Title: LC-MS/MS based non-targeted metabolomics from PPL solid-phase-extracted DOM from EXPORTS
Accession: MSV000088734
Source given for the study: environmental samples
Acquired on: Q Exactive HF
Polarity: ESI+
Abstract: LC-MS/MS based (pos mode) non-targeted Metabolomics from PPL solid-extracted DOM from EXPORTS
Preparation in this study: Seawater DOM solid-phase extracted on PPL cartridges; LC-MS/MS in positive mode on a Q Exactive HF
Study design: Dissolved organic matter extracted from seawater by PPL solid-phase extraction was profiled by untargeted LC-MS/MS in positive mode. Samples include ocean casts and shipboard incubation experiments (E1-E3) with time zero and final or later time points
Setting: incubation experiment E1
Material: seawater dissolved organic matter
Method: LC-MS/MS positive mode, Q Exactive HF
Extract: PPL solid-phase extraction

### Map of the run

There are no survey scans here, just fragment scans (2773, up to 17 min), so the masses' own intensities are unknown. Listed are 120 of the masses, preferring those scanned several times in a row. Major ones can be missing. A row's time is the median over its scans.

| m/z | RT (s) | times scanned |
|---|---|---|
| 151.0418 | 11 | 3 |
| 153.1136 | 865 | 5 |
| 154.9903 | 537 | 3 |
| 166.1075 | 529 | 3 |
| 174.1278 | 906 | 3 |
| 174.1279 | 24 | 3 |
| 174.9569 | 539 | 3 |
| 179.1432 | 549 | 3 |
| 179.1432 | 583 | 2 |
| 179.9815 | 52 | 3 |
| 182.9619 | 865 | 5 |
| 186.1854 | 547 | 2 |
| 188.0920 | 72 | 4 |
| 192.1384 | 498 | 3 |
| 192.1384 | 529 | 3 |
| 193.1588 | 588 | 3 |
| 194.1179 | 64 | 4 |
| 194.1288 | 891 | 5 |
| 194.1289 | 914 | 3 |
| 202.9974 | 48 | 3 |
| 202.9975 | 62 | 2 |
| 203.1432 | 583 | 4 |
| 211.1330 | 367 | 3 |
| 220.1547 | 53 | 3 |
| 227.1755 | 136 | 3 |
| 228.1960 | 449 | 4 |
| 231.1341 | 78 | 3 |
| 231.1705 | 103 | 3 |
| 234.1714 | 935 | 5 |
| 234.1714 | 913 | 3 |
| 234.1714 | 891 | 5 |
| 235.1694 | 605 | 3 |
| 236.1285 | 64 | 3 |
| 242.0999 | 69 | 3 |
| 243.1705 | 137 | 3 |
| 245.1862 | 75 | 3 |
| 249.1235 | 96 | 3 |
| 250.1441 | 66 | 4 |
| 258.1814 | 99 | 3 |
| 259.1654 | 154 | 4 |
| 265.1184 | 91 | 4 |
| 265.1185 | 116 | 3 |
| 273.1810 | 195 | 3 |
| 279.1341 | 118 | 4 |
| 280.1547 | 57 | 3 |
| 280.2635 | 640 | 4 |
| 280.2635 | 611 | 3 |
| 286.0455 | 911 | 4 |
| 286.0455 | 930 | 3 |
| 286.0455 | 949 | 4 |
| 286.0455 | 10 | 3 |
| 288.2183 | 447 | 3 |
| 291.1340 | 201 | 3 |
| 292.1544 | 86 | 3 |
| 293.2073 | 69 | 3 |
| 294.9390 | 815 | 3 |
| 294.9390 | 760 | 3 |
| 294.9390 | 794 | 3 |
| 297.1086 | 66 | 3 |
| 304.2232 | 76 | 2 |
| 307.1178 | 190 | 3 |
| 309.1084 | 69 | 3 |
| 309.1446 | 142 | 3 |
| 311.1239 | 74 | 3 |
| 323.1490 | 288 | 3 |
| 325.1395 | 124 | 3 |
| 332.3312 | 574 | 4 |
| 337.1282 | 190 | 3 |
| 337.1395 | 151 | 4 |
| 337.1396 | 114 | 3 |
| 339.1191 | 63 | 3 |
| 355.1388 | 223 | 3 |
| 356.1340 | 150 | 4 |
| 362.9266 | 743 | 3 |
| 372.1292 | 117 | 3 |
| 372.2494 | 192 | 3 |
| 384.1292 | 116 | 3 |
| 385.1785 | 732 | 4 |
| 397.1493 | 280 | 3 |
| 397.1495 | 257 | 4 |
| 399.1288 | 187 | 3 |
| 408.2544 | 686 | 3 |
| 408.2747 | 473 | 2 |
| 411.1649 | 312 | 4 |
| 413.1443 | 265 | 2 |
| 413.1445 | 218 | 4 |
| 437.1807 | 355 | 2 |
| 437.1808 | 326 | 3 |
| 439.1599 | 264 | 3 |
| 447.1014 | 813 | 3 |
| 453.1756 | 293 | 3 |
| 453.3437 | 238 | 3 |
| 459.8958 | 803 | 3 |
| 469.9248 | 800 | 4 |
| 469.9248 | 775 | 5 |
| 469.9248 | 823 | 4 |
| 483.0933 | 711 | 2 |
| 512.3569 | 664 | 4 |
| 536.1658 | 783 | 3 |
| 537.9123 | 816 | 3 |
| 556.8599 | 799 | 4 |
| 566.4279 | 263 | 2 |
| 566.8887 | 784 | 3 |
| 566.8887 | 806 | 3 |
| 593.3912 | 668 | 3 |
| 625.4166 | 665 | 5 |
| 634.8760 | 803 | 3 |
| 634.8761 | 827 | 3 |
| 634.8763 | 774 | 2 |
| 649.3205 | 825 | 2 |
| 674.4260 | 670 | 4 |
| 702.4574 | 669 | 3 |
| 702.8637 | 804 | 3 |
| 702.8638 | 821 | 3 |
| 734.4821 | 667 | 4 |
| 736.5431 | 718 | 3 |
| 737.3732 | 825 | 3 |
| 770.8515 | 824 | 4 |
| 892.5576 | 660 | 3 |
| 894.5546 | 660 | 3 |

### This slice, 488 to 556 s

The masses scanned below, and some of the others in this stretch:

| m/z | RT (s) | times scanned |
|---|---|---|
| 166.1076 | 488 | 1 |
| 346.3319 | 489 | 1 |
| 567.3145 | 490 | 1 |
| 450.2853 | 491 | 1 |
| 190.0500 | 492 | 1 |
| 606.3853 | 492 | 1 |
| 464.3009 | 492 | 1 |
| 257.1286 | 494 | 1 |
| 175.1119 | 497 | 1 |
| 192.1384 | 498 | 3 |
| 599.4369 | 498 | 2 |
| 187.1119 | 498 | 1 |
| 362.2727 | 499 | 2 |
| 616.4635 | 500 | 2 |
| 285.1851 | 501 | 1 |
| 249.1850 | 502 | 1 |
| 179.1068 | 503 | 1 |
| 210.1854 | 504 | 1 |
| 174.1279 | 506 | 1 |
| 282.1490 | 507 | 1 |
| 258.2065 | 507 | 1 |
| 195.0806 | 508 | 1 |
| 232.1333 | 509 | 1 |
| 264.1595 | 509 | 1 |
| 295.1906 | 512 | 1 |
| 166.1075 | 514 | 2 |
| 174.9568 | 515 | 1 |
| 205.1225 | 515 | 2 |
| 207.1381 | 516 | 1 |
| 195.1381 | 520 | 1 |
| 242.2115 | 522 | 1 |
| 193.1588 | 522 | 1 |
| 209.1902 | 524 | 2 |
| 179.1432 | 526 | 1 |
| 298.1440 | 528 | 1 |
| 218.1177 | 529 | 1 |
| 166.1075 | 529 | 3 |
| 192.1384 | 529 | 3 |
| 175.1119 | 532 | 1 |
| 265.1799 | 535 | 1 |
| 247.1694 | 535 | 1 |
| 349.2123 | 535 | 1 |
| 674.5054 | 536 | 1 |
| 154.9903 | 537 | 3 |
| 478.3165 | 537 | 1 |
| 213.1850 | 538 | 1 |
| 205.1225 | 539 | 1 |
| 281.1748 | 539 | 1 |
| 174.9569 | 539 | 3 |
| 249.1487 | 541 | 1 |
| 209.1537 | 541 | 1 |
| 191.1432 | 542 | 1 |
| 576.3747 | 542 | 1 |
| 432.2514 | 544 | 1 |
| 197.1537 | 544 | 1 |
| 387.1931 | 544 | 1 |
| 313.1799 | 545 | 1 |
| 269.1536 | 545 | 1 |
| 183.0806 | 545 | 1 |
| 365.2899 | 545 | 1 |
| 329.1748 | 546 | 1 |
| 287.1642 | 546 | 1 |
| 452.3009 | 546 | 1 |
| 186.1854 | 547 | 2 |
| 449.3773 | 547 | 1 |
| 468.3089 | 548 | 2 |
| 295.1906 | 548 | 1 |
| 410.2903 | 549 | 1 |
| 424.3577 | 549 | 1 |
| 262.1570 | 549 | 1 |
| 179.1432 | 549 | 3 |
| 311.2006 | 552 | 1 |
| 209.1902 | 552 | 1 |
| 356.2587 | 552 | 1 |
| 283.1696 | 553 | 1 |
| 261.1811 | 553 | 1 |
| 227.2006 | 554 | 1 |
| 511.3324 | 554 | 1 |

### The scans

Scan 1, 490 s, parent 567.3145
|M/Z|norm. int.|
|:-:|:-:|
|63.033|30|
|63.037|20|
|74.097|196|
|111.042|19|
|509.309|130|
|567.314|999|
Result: Best ion formula, uncertain: C28H48NaO10+. Another ion of the same compound would help confirm this.

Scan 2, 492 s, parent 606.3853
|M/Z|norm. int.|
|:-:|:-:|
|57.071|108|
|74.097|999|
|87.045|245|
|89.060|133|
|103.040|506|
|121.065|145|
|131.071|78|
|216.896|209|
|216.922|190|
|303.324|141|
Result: Best ion formula, uncertain: C30H56NO11+. Confidence 0.84.
Peak assignments:
m/z 131.071 C6H11O3+
m/z 121.065 C8H9O+
m/z 103.040 C4H7O3+
m/z 89.060 C4H9O2+
m/z 87.045 C4H7O2+
m/z 57.071 C4H9+

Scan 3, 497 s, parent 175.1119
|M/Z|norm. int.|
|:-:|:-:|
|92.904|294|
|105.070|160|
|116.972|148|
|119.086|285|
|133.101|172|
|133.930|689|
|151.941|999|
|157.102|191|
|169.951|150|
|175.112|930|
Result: Ion formula C12H15O+; adduct and structure open.

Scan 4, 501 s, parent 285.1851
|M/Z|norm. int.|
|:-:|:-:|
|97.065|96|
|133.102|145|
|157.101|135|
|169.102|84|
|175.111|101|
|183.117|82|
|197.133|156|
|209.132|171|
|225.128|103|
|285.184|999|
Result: Ion formula C19H25O2+; adduct and structure open. Confidence 1.00.
Structure candidates, most likely first:
Androsta-4,6-diene-3,17-dione, CC12CCC3C(C=CC4=CC(=O)CCC43C)C1CCC2=O as [M+H]+, p=0.25
6beta-hydroxyandrost-4-ene-3,17-dione, CC12CCC3C(CC(O)C4=CC(=O)CCC43C)C1CCC2=O as [M+H-H2O]+, p=0.04
CC12CCC3C4(C)CCC(=O)C=C4CCC3(O)C1CCC2=O as [M+H-H2O]+, p=0.03
none of these, p=0.68
Peak assignments:
m/z 285.184 C19H25O2+ precursor
m/z 225.128 C16H17O+ (loss of C3H8O)
m/z 197.133 C15H17+ (loss of C4H8O2)
m/z 183.117 C14H15+ (loss of C5H10O2)
m/z 175.111 C12H15O+ (loss of C7H10O)
m/z 169.102 C13H13+ (loss of C6H12O2)
m/z 157.101 C12H13+ (loss of C7H12O2)
m/z 133.102 C10H13+ (loss of C9H12O2)
m/z 97.065 C6H9O+ (loss of C13H16O)

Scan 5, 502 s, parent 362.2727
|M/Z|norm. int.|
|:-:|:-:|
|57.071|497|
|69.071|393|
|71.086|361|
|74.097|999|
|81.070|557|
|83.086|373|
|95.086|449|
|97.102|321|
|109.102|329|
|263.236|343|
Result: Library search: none. No formula scored well. Low-mass fragments fit 109.102 C8H13+, 97.102 C7H13+, 95.086 C7H11+, 83.086 C6H11+, 81.070 C6H9+, 74.097 C4H12N+, 71.086 C5H11+, 69.071 C5H9+.

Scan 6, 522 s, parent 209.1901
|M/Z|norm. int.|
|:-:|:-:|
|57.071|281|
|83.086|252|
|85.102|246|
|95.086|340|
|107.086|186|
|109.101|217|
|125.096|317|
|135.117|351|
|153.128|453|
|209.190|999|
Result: Ion formula C14H25O+; adduct and structure open. Confidence 1.00.
Peak assignments:
m/z 209.190 C14H25O+ precursor
m/z 153.128 C10H17O+ (loss of C4H8)
m/z 135.117 C10H15+ (loss of C4H10O)
m/z 125.096 C8H13O+ (loss of C6H12)
m/z 109.101 C8H13+ (loss of C6H12O)
m/z 107.086 C8H11+ (loss of C6H14O)
m/z 95.086 C7H11+ (loss of C7H14O)
m/z 85.102 C6H13+ (loss of C8H12O)
m/z 83.086 C6H11+ (loss of C8H14O)
m/z 57.071 C4H9+ (loss of C10H16O)

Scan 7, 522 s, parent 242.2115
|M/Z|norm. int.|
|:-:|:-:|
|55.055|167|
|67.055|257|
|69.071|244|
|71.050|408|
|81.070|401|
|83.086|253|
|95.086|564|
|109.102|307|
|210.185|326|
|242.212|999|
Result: Ion formula C14H28NO2+; adduct and structure open. Confidence 1.00.
Peak assignments:
m/z 242.212 C14H28NO2+ precursor
m/z 210.185 C13H24NO+ (loss of CH4O)
m/z 109.102 C8H13+ (loss of C6H15NO2)
m/z 95.086 C7H11+ (loss of C7H17NO2)
m/z 83.086 C6H11+ (loss of C8H17NO2)
m/z 81.070 C6H9+ (loss of C8H19NO2)
m/z 71.050 C4H7O+ (loss of C10H21NO)
m/z 69.071 C5H9+ (loss of C9H19NO2)
m/z 67.055 C5H7+ (loss of C9H21NO2)
m/z 55.055 C4H7+ (loss of C10H21NO2)

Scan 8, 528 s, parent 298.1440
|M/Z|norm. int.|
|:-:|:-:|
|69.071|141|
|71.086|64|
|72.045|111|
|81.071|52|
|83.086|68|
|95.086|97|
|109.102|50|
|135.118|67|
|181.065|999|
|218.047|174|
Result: Ion formula C18H20NO3+; adduct and structure open. Confidence 0.99.
Peak assignments:
m/z 181.065 C13H9O+ (loss of C5H11NO2)
m/z 135.118 C10H15+ (loss of C8H5NO3)
m/z 109.102 C8H13+ (loss of C10H7NO3)
m/z 95.086 C7H11+
m/z 83.086 C6H11+
m/z 81.071 C6H9+
m/z 72.045 C3H6NO+
m/z 71.086 C5H11+
m/z 69.071 C5H9+

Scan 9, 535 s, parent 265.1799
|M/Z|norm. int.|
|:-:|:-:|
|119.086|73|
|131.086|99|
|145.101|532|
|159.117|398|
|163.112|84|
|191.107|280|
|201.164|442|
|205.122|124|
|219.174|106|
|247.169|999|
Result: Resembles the [M+H]+ spectrum of parthenolide (C=C1C(=O)OC2C1CCC(C)=CCCC1(C)OC21, m/z 249.1485); the precursor differs by +CH4. Formula C16H24O3, [M+H]+. The formula is firmer than the structure.
Peak assignments:
m/z 247.169 C16H23O2+ (loss of H2O)
m/z 219.174 C15H23O+ (loss of CH2O2)
m/z 205.122 C13H17O2+ (loss of C3H8O)
m/z 201.164 C15H21+ (loss of CH2O2 + H2O)
m/z 191.107 C12H15O2+ (loss of C4H10O)
m/z 163.112 C11H15O+ (loss of C5H10O2)
m/z 159.117 C12H15+ (loss of C4H10O3)
m/z 145.101 C11H13+ (loss of C5H12O3)
m/z 131.086 C10H11+ (loss of C6H14O3)
m/z 119.086 C9H11+ (loss of C7H14O3)

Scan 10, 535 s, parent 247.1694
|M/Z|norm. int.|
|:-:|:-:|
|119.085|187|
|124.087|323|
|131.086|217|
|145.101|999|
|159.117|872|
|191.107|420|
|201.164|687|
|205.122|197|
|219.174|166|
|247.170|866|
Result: Appears at about the same time as scan 9, and the two masses fit one molecule, C16H24O3, as [M+H]+ there and [M+H-H2O]+ here. That would make the ion C16H23O2+.
Peak assignments:
m/z 247.170 C16H23O2+ precursor
m/z 219.174 C15H23O+ (loss of CO)
m/z 205.122 C13H17O2+ (loss of C3H6)
m/z 201.164 C15H21+ (loss of CH2O2)
m/z 191.107 C12H15O2+ (loss of C4H8)
m/z 159.117 C12H15+ (loss of C4H8O2)
m/z 145.101 C11H13+ (loss of C5H10O2)
m/z 131.086 C10H11+ (loss of C6H12O2)
m/z 119.085 C9H11+ (loss of C7H12O2)

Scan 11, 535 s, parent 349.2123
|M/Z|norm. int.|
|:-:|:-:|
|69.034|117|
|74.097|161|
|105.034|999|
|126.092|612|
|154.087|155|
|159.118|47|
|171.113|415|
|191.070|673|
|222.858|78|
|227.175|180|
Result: Likely formula C19H28N2O4 ([M+H]+, ion C19H29N2O4+). Confidence 0.95.
Peak assignments:
m/z 227.175 C12H23N2O2+ (loss of C7H6O2)
m/z 191.070 C11H11O3+ (loss of C8H18N2O)
m/z 171.113 C8H15N2O2+ (loss of C11H14O2)
m/z 159.118 C12H15+ (loss of C7H14N2O4)
m/z 154.087 C8H12NO2+ (loss of C11H17NO2)
m/z 126.092 C7H12NO+
m/z 105.034 C7H5O+
m/z 74.097 C4H12N+
m/z 69.034 C4H5O+

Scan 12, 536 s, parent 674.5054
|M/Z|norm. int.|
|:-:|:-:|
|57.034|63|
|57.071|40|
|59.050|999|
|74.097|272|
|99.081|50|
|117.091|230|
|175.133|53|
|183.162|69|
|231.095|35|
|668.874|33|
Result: Ion formula C33H72NO12+; adduct and structure open. Confidence 0.97. Class: Organooxygen compounds.
Peak assignments:
m/z 175.133 C9H19O3+
m/z 117.091 C6H13O2+
m/z 99.081 C6H11O+
m/z 59.050 C3H7O+
m/z 57.071 C4H9+
m/z 57.034 C3H5O+

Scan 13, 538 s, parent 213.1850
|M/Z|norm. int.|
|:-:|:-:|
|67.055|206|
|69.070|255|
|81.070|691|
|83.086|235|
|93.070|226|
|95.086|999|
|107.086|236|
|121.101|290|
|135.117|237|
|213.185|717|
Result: Likely formula C13H24O2 ([M+H]+, ion C13H25O2+). Confidence 0.90.
Peak assignments:
m/z 213.185 C13H25O2+ precursor
m/z 135.117 C10H15+
m/z 107.086 C8H11+
m/z 95.086 C7H11+ (loss of C6H14O2)
m/z 93.070 C7H9+
m/z 83.086 C6H11+ (loss of C7H14O2)
m/z 81.070 C6H9+ (loss of C7H16O2)
m/z 69.070 C5H9+ (loss of C8H16O2)
m/z 67.055 C5H7+ (loss of C8H18O2)

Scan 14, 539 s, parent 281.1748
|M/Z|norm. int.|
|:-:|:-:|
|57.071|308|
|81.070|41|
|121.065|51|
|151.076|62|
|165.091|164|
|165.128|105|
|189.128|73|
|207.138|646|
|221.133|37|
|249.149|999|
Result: Ion formula C16H25O4+; adduct and structure open. Confidence 1.00.
Peak assignments:
m/z 249.149 C15H21O3+ (loss of CH4O)
m/z 207.138 C13H19O2+ (loss of C3H6O2)
m/z 189.128 C13H17O+ (loss of C3H8O3)
m/z 165.128 C11H17O+ (loss of C5H8O3)
m/z 165.091 C10H13O2+ (loss of C6H12O2)
m/z 151.076 C9H11O2+ (loss of C7H14O2)
m/z 121.065 C8H9O+ (loss of C8H16O3)
m/z 81.070 C6H9+
m/z 57.071 C4H9+

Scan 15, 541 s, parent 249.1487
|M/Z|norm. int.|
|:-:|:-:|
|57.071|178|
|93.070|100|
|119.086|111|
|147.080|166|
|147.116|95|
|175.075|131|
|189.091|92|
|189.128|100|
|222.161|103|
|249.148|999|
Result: Ion formula C15H21O3+; adduct and structure open. Confidence 1.00.
Peak assignments:
m/z 249.148 C15H21O3+ precursor
m/z 189.128 C13H17O+ (loss of C2H4O2)
m/z 189.091 C12H13O2+ (loss of C3H8O)
m/z 175.075 C11H11O2+ (loss of C4H10O)
m/z 147.116 C11H15+ (loss of C4H6O3)
m/z 147.080 C10H11O+ (loss of C5H10O2)
m/z 119.086 C9H11+ (loss of C6H10O3)
m/z 93.070 C7H9+ (loss of C8H12O3)
m/z 57.071 C4H9+ (loss of C11H12O3)

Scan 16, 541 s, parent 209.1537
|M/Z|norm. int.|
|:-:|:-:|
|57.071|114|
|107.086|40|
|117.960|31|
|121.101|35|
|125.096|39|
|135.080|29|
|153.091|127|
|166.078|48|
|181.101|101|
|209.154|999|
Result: Ion formula C13H21O2+; adduct and structure open. Confidence 1.00.
Peak assignments:
m/z 209.154 C13H21O2+ precursor
m/z 153.091 C9H13O2+ (loss of C4H8)
m/z 135.080 C9H11O+ (loss of C4H10O)
m/z 125.096 C8H13O+ (loss of C5H8O)
m/z 121.101 C9H13+ (loss of C4H8O2)
m/z 107.086 C8H11+ (loss of C5H10O2)
m/z 57.071 C4H9+ (loss of C9H12O2)

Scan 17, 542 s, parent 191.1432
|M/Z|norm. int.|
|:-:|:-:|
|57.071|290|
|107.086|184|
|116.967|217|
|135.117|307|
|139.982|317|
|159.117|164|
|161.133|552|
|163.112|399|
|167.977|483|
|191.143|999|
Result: Ion formula C13H19O+; adduct and structure open. Confidence 1.00.
Peak assignments:
m/z 191.143 C13H19O+ precursor
m/z 163.112 C11H15O+ (loss of C2H4)
m/z 161.133 C12H17+ (loss of CH2O)
m/z 159.117 C12H15+ (loss of CH4O)
m/z 135.117 C10H15+ (loss of C3H4O)
m/z 107.086 C8H11+ (loss of C5H8O)
m/z 57.071 C4H9+ (loss of C9H10O)

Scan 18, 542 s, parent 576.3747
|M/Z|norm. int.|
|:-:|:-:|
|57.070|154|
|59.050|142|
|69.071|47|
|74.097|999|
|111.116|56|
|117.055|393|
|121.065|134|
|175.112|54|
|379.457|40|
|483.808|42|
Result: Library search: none. Candidate ion formulas, none certain: C29H54NO10+ 0.79. If C29H54NO10+: assigned ions: 175.112 C12H15O+, 121.065 C8H9O+, 117.055 C5H9O3+, 111.116 C8H15+, 69.071 C5H9+, 59.050 C3H7O+, 57.070 C4H9+.

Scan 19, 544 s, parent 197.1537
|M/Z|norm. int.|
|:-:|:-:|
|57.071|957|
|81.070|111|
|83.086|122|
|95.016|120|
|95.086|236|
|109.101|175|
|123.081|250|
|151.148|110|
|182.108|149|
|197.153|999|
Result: Likely formula C12H20O2 ([M+H]+, ion C12H21O2+). Confidence 0.93.
Peak assignments:
m/z 197.153 C12H21O2+ precursor
m/z 151.148 C11H19+ (loss of CH2O2)
m/z 123.081 C8H11O+ (loss of C4H10O)
m/z 109.101 C8H13+ (loss of C4H8O2)
m/z 95.086 C7H11+ (loss of C5H10O2)
m/z 83.086 C6H11+ (loss of C6H10O2)
m/z 81.070 C6H9+ (loss of C6H12O2)
m/z 57.071 C4H9+ (loss of C8H12O2)

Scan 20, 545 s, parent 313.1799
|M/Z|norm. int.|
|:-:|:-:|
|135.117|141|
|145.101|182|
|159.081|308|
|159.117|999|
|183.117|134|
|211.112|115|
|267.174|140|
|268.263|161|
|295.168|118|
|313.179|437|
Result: Ion formula C20H25O3+; adduct and structure open. Confidence 1.00.
Peak assignments:
m/z 313.179 C20H25O3+ precursor
m/z 211.112 C15H15O+ (loss of C5H10O2)
m/z 183.117 C14H15+ (loss of C6H10O3)
m/z 159.117 C12H15+ (loss of C8H10O3)
m/z 159.081 C11H11O+ (loss of C9H14O2)
m/z 145.101 C11H13+ (loss of C9H12O3)
m/z 135.117 C10H15+ (loss of C10H10O3)

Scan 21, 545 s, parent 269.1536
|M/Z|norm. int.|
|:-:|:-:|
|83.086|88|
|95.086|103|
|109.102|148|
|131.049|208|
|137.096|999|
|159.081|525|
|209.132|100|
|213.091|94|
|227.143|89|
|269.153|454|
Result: Ion formula C18H21O2+; adduct and structure open. Confidence 0.99.
Peak assignments:
m/z 269.153 C18H21O2+ precursor
m/z 227.143 C16H19O+ (loss of C2H2O)
m/z 159.081 C11H11O+ (loss of C7H10O)
m/z 137.096 C9H13O+ (loss of C9H8O)
m/z 131.049 C9H7O+ (loss of C9H14O)
m/z 109.102 C8H13+ (loss of C10H8O2)
m/z 95.086 C7H11+ (loss of C11H10O2)
m/z 83.086 C6H11+ (loss of C12H10O2)

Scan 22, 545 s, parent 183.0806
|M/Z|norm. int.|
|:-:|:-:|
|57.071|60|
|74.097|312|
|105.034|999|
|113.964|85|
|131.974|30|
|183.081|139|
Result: C13H10O, seen as [M+H]+; assigned to Benzophenone, O=C(c1ccccc1)c1ccccc1. Confidence 0.96. Class: Benzene and substituted derivatives.
Structure candidates for C13H10O [M+H]+, most likely first:
Benzophenone, O=C(c1ccccc1)c1ccccc1, p=0.96
none of these, p=0.04
Peak assignments:
m/z 183.081 C13H11O+ precursor
m/z 105.034 C7H5O+ benzoyl

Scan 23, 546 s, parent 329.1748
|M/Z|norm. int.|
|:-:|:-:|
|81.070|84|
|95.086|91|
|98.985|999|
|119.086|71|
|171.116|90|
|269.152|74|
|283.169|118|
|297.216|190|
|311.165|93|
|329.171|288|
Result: Ion formula C20H25O4+; adduct and structure open. Some main peaks are unassigned, so the spectrum may be mixed.

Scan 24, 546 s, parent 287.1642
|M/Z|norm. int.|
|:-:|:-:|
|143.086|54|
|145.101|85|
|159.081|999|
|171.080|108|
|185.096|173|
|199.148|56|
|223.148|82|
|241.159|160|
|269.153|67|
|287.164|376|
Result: Likely formula C18H22O3 ([M+H]+, ion C18H23O3+). Confidence 0.86. Class: Prenol lipids.
Structure candidates for C18H22O3 [M+H]+, most likely first:
Cc1ccc2c(c1)C(=O)CC1C(C)(C(=O)O)CCCC21C, p=0.10
CC(=O)c1ccc2c(c1)C1(C)CCCC2(C)C1CC(=O)O, p=0.05
none of these, p=0.85
Peak assignments:
m/z 287.164 C18H23O3+ precursor
m/z 241.159 C17H21O+ (loss of CH2O2)
m/z 223.148 C17H19+ (loss of CH2O2 + H2O)
m/z 185.096 C13H13O+ (loss of C5H10O2)
m/z 171.080 C12H11O+ (loss of C6H12O2)
m/z 159.081 C11H11O+ (loss of C7H12O2)
m/z 145.101 C11H13+ (loss of C7H10O3)
m/z 143.086 C11H11+ (loss of C7H12O3)

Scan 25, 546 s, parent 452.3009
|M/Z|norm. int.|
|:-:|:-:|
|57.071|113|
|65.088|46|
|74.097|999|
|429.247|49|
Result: Best ion formula, uncertain: C25H42NO6+. Another ion of the same compound would help confirm this. Confidence 0.79.
Peak assignments:
m/z 74.097 C4H12N+
m/z 57.071 C4H9+

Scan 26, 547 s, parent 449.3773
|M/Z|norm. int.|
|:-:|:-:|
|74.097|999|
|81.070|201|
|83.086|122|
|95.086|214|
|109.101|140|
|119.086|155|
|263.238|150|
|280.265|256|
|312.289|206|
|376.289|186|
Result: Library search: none. No formula scored well. Low-mass fragments fit 119.086 C9H11+, 109.101 C8H13+, 95.086 C7H11+, 83.086 C6H11+, 81.070 C6H9+, 74.097 C4H12N+.

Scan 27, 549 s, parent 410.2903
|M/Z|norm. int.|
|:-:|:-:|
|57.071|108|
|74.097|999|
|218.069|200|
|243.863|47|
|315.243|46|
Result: Ion formula C23H40NO5+; adduct and structure open. Confidence 0.94.
Peak assignments:
m/z 74.097 C4H12N+
m/z 57.071 C4H9+

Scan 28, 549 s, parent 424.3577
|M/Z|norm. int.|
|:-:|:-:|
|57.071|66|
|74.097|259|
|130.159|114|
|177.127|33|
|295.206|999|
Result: Likely formula C29H45NO ([M+H]+, ion C29H46NO+). Confidence 0.70.
Structure candidates for C29H45NO [M+H]+, most likely first:
CC(C)(C)c1cc(C(c2ccccc2)N(C(C)(C)C)C(C)(C)C)c(O)c(C(C)(C)C)c1 (in silico), p=0.08
2,6-ditert-butyl-4-[(dibutylamino)-phenylmethyl]phenol, CCCCN(CCCC)C(c1ccccc1)c1cc(C(C)(C)C)c(O)c(C(C)(C)C)c1, p=0.06
none of these, p=0.86
Peak assignments:
m/z 295.206 C21H27O+ (loss of C8H19N)
m/z 130.159 C8H20N+
m/z 74.097 C4H12N+
m/z 57.071 C4H9+

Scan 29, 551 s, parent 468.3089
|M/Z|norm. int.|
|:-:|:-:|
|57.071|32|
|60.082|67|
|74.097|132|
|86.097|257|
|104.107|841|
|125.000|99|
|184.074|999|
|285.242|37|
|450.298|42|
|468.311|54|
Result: Fragments are those of a lysophosphatidylcholine. Mass fits LPC 14:0, C22H46NO7P, as [M+H]+.
Peak assignments:
m/z 468.311 C22H47NO7P+ precursor
m/z 450.298 C22H45NO6P+ (loss of H2O)
m/z 184.074 C5H15NO4P+
m/z 125.000 C2H6O4P+
m/z 104.107 C5H14NO+
m/z 86.097 C5H12N+
m/z 74.097 C4H12N+
m/z 60.082 C3H10N+

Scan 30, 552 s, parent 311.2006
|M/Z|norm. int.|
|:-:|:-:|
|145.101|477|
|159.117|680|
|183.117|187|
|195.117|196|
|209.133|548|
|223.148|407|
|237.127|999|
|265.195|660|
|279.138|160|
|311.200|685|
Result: Ion formula C21H27O2+; adduct and structure open. Confidence 0.99.
Peak assignments:
m/z 311.200 C21H27O2+ precursor
m/z 265.195 C20H25+ (loss of CH2O2)
m/z 237.127 C17H17O+ (loss of C4H10O)
m/z 223.148 C17H19+ (loss of C4H8O2)
m/z 209.133 C16H17+ (loss of C5H10O2)
m/z 195.117 C15H15+ (loss of C6H12O2)
m/z 183.117 C14H15+ (loss of C7H12O2)
m/z 159.117 C12H15+ (loss of C9H12O2)
m/z 145.101 C11H13+ (loss of C10H14O2)

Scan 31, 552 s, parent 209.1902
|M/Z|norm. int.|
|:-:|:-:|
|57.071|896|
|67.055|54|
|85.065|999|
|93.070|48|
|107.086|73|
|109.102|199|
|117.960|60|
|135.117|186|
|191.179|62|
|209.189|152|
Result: Ion formula C14H25O+; adduct and structure open. Confidence 1.00.
Structure candidates for C14H24O [M+H]+, most likely first:
7,11-dimethyldodeca-6,10-dien-5-one, CCCCC(=O)C=C(C)CCC=C(C)C, p=0.21
2,6,10-trimethylundeca-5,9-dien-4-one, CC(C)=CCCC(C)=CC(=O)CC(C)C, p=0.03
none of these, p=0.76
Peak assignments:
m/z 209.189 C14H25O+ precursor
m/z 191.179 C14H23+ (loss of H2O)
m/z 135.117 C10H15+ (loss of C4H10O)
m/z 109.102 C8H13+ (loss of C6H12O)
m/z 107.086 C8H11+ (loss of C6H14O)
m/z 93.070 C7H9+ (loss of C7H16O)
m/z 85.065 C5H9O+ (loss of C9H16)
m/z 67.055 C5H7+ (loss of C9H18O)
m/z 57.071 C4H9+ (loss of C10H16O)

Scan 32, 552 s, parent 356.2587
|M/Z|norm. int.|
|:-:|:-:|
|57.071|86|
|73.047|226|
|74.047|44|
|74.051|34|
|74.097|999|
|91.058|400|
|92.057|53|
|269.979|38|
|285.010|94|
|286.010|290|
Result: Ion formula C23H34NO2+; adduct and structure open. Another ion of the same compound would help confirm this. Confidence 0.95.
Peak assignments:
m/z 74.097 C4H12N+
m/z 57.071 C4H9+

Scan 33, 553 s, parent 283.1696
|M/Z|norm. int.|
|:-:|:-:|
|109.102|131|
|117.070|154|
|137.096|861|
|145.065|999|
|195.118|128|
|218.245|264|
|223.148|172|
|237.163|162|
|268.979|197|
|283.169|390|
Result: Ion formula C19H23O2+; adduct and structure open. Confidence 1.00.
Peak assignments:
m/z 283.169 C19H23O2+ precursor
m/z 223.148 C17H19+ (loss of C2H4O2)
m/z 195.118 C15H15+ (loss of C4H8O2)
m/z 145.065 C10H9O+ (loss of C9H14O)
m/z 137.096 C9H13O+ (loss of C10H10O)
m/z 117.070 C9H9+ (loss of C10H14O2)
m/z 109.102 C8H13+ (loss of C11H10O2)

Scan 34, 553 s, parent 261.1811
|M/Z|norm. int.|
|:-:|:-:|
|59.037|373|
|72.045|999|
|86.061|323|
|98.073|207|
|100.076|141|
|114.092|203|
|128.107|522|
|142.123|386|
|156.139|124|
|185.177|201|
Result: Likely formula C12H24N2O4 ([M+H]+, ion C12H25N2O4+). Confidence 0.90.
Peak assignments:
m/z 156.139 C9H18NO+ (loss of C3H7NO3)
m/z 142.123 C8H16NO+ (loss of C4H9NO3)
m/z 128.107 C7H14NO+ (loss of C5H11NO3)
m/z 114.092 C6H12NO+ (loss of C6H13NO3)
m/z 100.076 C5H10NO+ (loss of C7H15NO3)
m/z 86.061 C4H8NO+ (loss of C8H17NO3)
m/z 72.045 C3H6NO+ (loss of C9H19NO3)

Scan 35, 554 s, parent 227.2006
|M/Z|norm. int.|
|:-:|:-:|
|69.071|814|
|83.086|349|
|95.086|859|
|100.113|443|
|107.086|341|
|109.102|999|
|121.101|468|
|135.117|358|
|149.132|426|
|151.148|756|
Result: Likely formula C14H26O2 ([M+H]+, ion C14H27O2+). Confidence 0.93.
Peak assignments:
m/z 151.148 C11H19+ (loss of C3H8O2)
m/z 149.132 C11H17+
m/z 121.101 C9H13+
m/z 109.102 C8H13+ (loss of C6H14O2)
m/z 107.086 C8H11+
m/z 95.086 C7H11+ (loss of C7H16O2)
m/z 83.086 C6H11+ (loss of C8H16O2)
m/z 69.071 C5H9+ (loss of C9H18O2)

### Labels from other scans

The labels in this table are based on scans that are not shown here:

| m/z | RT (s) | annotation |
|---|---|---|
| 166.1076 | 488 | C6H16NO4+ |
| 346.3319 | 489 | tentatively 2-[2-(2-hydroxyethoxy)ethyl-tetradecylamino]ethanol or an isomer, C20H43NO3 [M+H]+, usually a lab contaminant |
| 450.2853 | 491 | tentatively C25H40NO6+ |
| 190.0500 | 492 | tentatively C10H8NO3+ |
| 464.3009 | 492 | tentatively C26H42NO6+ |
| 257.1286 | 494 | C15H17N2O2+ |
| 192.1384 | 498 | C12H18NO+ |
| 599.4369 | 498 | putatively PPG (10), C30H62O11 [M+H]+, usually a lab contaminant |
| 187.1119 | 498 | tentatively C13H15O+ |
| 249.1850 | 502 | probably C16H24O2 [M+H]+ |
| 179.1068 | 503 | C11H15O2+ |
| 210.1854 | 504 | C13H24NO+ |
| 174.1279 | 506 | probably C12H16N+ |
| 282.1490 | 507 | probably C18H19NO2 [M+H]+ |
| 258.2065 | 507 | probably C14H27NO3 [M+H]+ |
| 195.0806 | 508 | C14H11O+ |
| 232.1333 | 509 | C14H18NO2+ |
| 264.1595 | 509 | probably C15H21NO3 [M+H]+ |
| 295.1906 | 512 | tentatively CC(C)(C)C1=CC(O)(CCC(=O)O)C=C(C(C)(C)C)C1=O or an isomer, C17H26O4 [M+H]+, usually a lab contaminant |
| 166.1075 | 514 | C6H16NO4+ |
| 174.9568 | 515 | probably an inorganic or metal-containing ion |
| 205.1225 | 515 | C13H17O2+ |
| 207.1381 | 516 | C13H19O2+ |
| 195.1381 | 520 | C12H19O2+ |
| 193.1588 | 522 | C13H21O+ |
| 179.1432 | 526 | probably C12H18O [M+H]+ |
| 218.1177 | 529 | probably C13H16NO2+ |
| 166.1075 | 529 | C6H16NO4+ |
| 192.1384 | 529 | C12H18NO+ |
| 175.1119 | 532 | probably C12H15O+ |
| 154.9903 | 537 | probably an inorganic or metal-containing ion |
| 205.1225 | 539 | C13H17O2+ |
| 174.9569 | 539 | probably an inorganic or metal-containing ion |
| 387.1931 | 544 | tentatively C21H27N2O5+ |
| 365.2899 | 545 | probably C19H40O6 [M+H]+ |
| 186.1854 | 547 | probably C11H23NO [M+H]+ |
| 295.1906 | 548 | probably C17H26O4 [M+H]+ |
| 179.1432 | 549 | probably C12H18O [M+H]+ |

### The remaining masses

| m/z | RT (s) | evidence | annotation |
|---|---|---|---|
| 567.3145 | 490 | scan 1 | tentatively C28H48NaO10+ |
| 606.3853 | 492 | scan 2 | tentatively C30H56NO11+ |
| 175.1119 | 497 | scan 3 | probably C12H15O+ |
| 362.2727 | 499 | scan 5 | not assigned |
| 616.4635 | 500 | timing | probably [M+NH4]+ of the molecule that gives 599.4369 (putatively PPG (10)), usually a lab contaminant |
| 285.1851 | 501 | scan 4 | C19H25O2+ |
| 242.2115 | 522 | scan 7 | C14H28NO2+ |
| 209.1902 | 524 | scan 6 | C14H25O+ |
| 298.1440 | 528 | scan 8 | C18H20NO3+ |
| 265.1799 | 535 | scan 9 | probably C16H24O3 [M+H]+ |
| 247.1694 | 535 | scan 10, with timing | probably [M+H-H2O]+ of the molecule that gives 265.1799 (C16H24O3) |
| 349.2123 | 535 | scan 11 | probably C19H28N2O4 [M+H]+ |
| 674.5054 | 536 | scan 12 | C33H72NO12+ |
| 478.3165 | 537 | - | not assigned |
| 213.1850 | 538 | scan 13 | probably C13H24O2 [M+H]+ |
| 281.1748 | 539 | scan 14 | C16H25O4+ |
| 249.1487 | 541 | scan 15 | C15H21O3+ |
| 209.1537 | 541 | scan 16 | C13H21O2+ |
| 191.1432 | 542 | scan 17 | C13H19O+ |
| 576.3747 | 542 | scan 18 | not assigned |
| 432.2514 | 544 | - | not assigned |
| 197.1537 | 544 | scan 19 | probably C12H20O2 [M+H]+ |
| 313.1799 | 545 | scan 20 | C20H25O3+ |
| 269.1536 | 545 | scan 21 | C18H21O2+ |
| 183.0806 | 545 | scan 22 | Benzophenone, C13H10O [M+H]+, usually a lab contaminant |
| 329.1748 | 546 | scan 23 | probably C20H25O4+ (the spectrum may be mixed) |
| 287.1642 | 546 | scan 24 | probably C18H22O3 [M+H]+ |
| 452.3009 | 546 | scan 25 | tentatively C25H42NO6+ |
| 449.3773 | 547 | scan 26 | not assigned |
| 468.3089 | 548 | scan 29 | LPC 14:0, C22H46NO7P [M+H]+ |
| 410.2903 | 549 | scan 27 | C23H40NO5+ |
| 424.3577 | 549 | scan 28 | probably C29H45NO [M+H]+ |
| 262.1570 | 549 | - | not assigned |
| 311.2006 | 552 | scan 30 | C21H27O2+ |
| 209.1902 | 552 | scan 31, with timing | probably [M+H-H2O]+ of the molecule that gives 227.2006 (C14H26O2) |
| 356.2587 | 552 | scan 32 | probably C23H34NO2+ |
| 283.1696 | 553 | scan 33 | C19H23O2+ |
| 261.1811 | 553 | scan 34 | probably C12H24N2O4 [M+H]+ |
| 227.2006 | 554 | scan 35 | probably C14H26O2 [M+H]+ |
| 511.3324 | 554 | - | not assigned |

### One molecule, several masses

- At 498 s, 2 masses probably come from one molecule, putatively PPG (10) (C30H62O11), usually a lab contaminant: 599.4369 [M+H]+ and 616.4635 [M+NH4]+.
- At 535 s, 2 masses probably come from one molecule, C16H24O3: 265.1799 [M+H]+ and 247.1694 [M+H-H2O]+.
- At 554 s, 2 masses probably come from one molecule, C14H26O2: 227.2006 [M+H]+ and 209.1902 [M+H-H2O]+.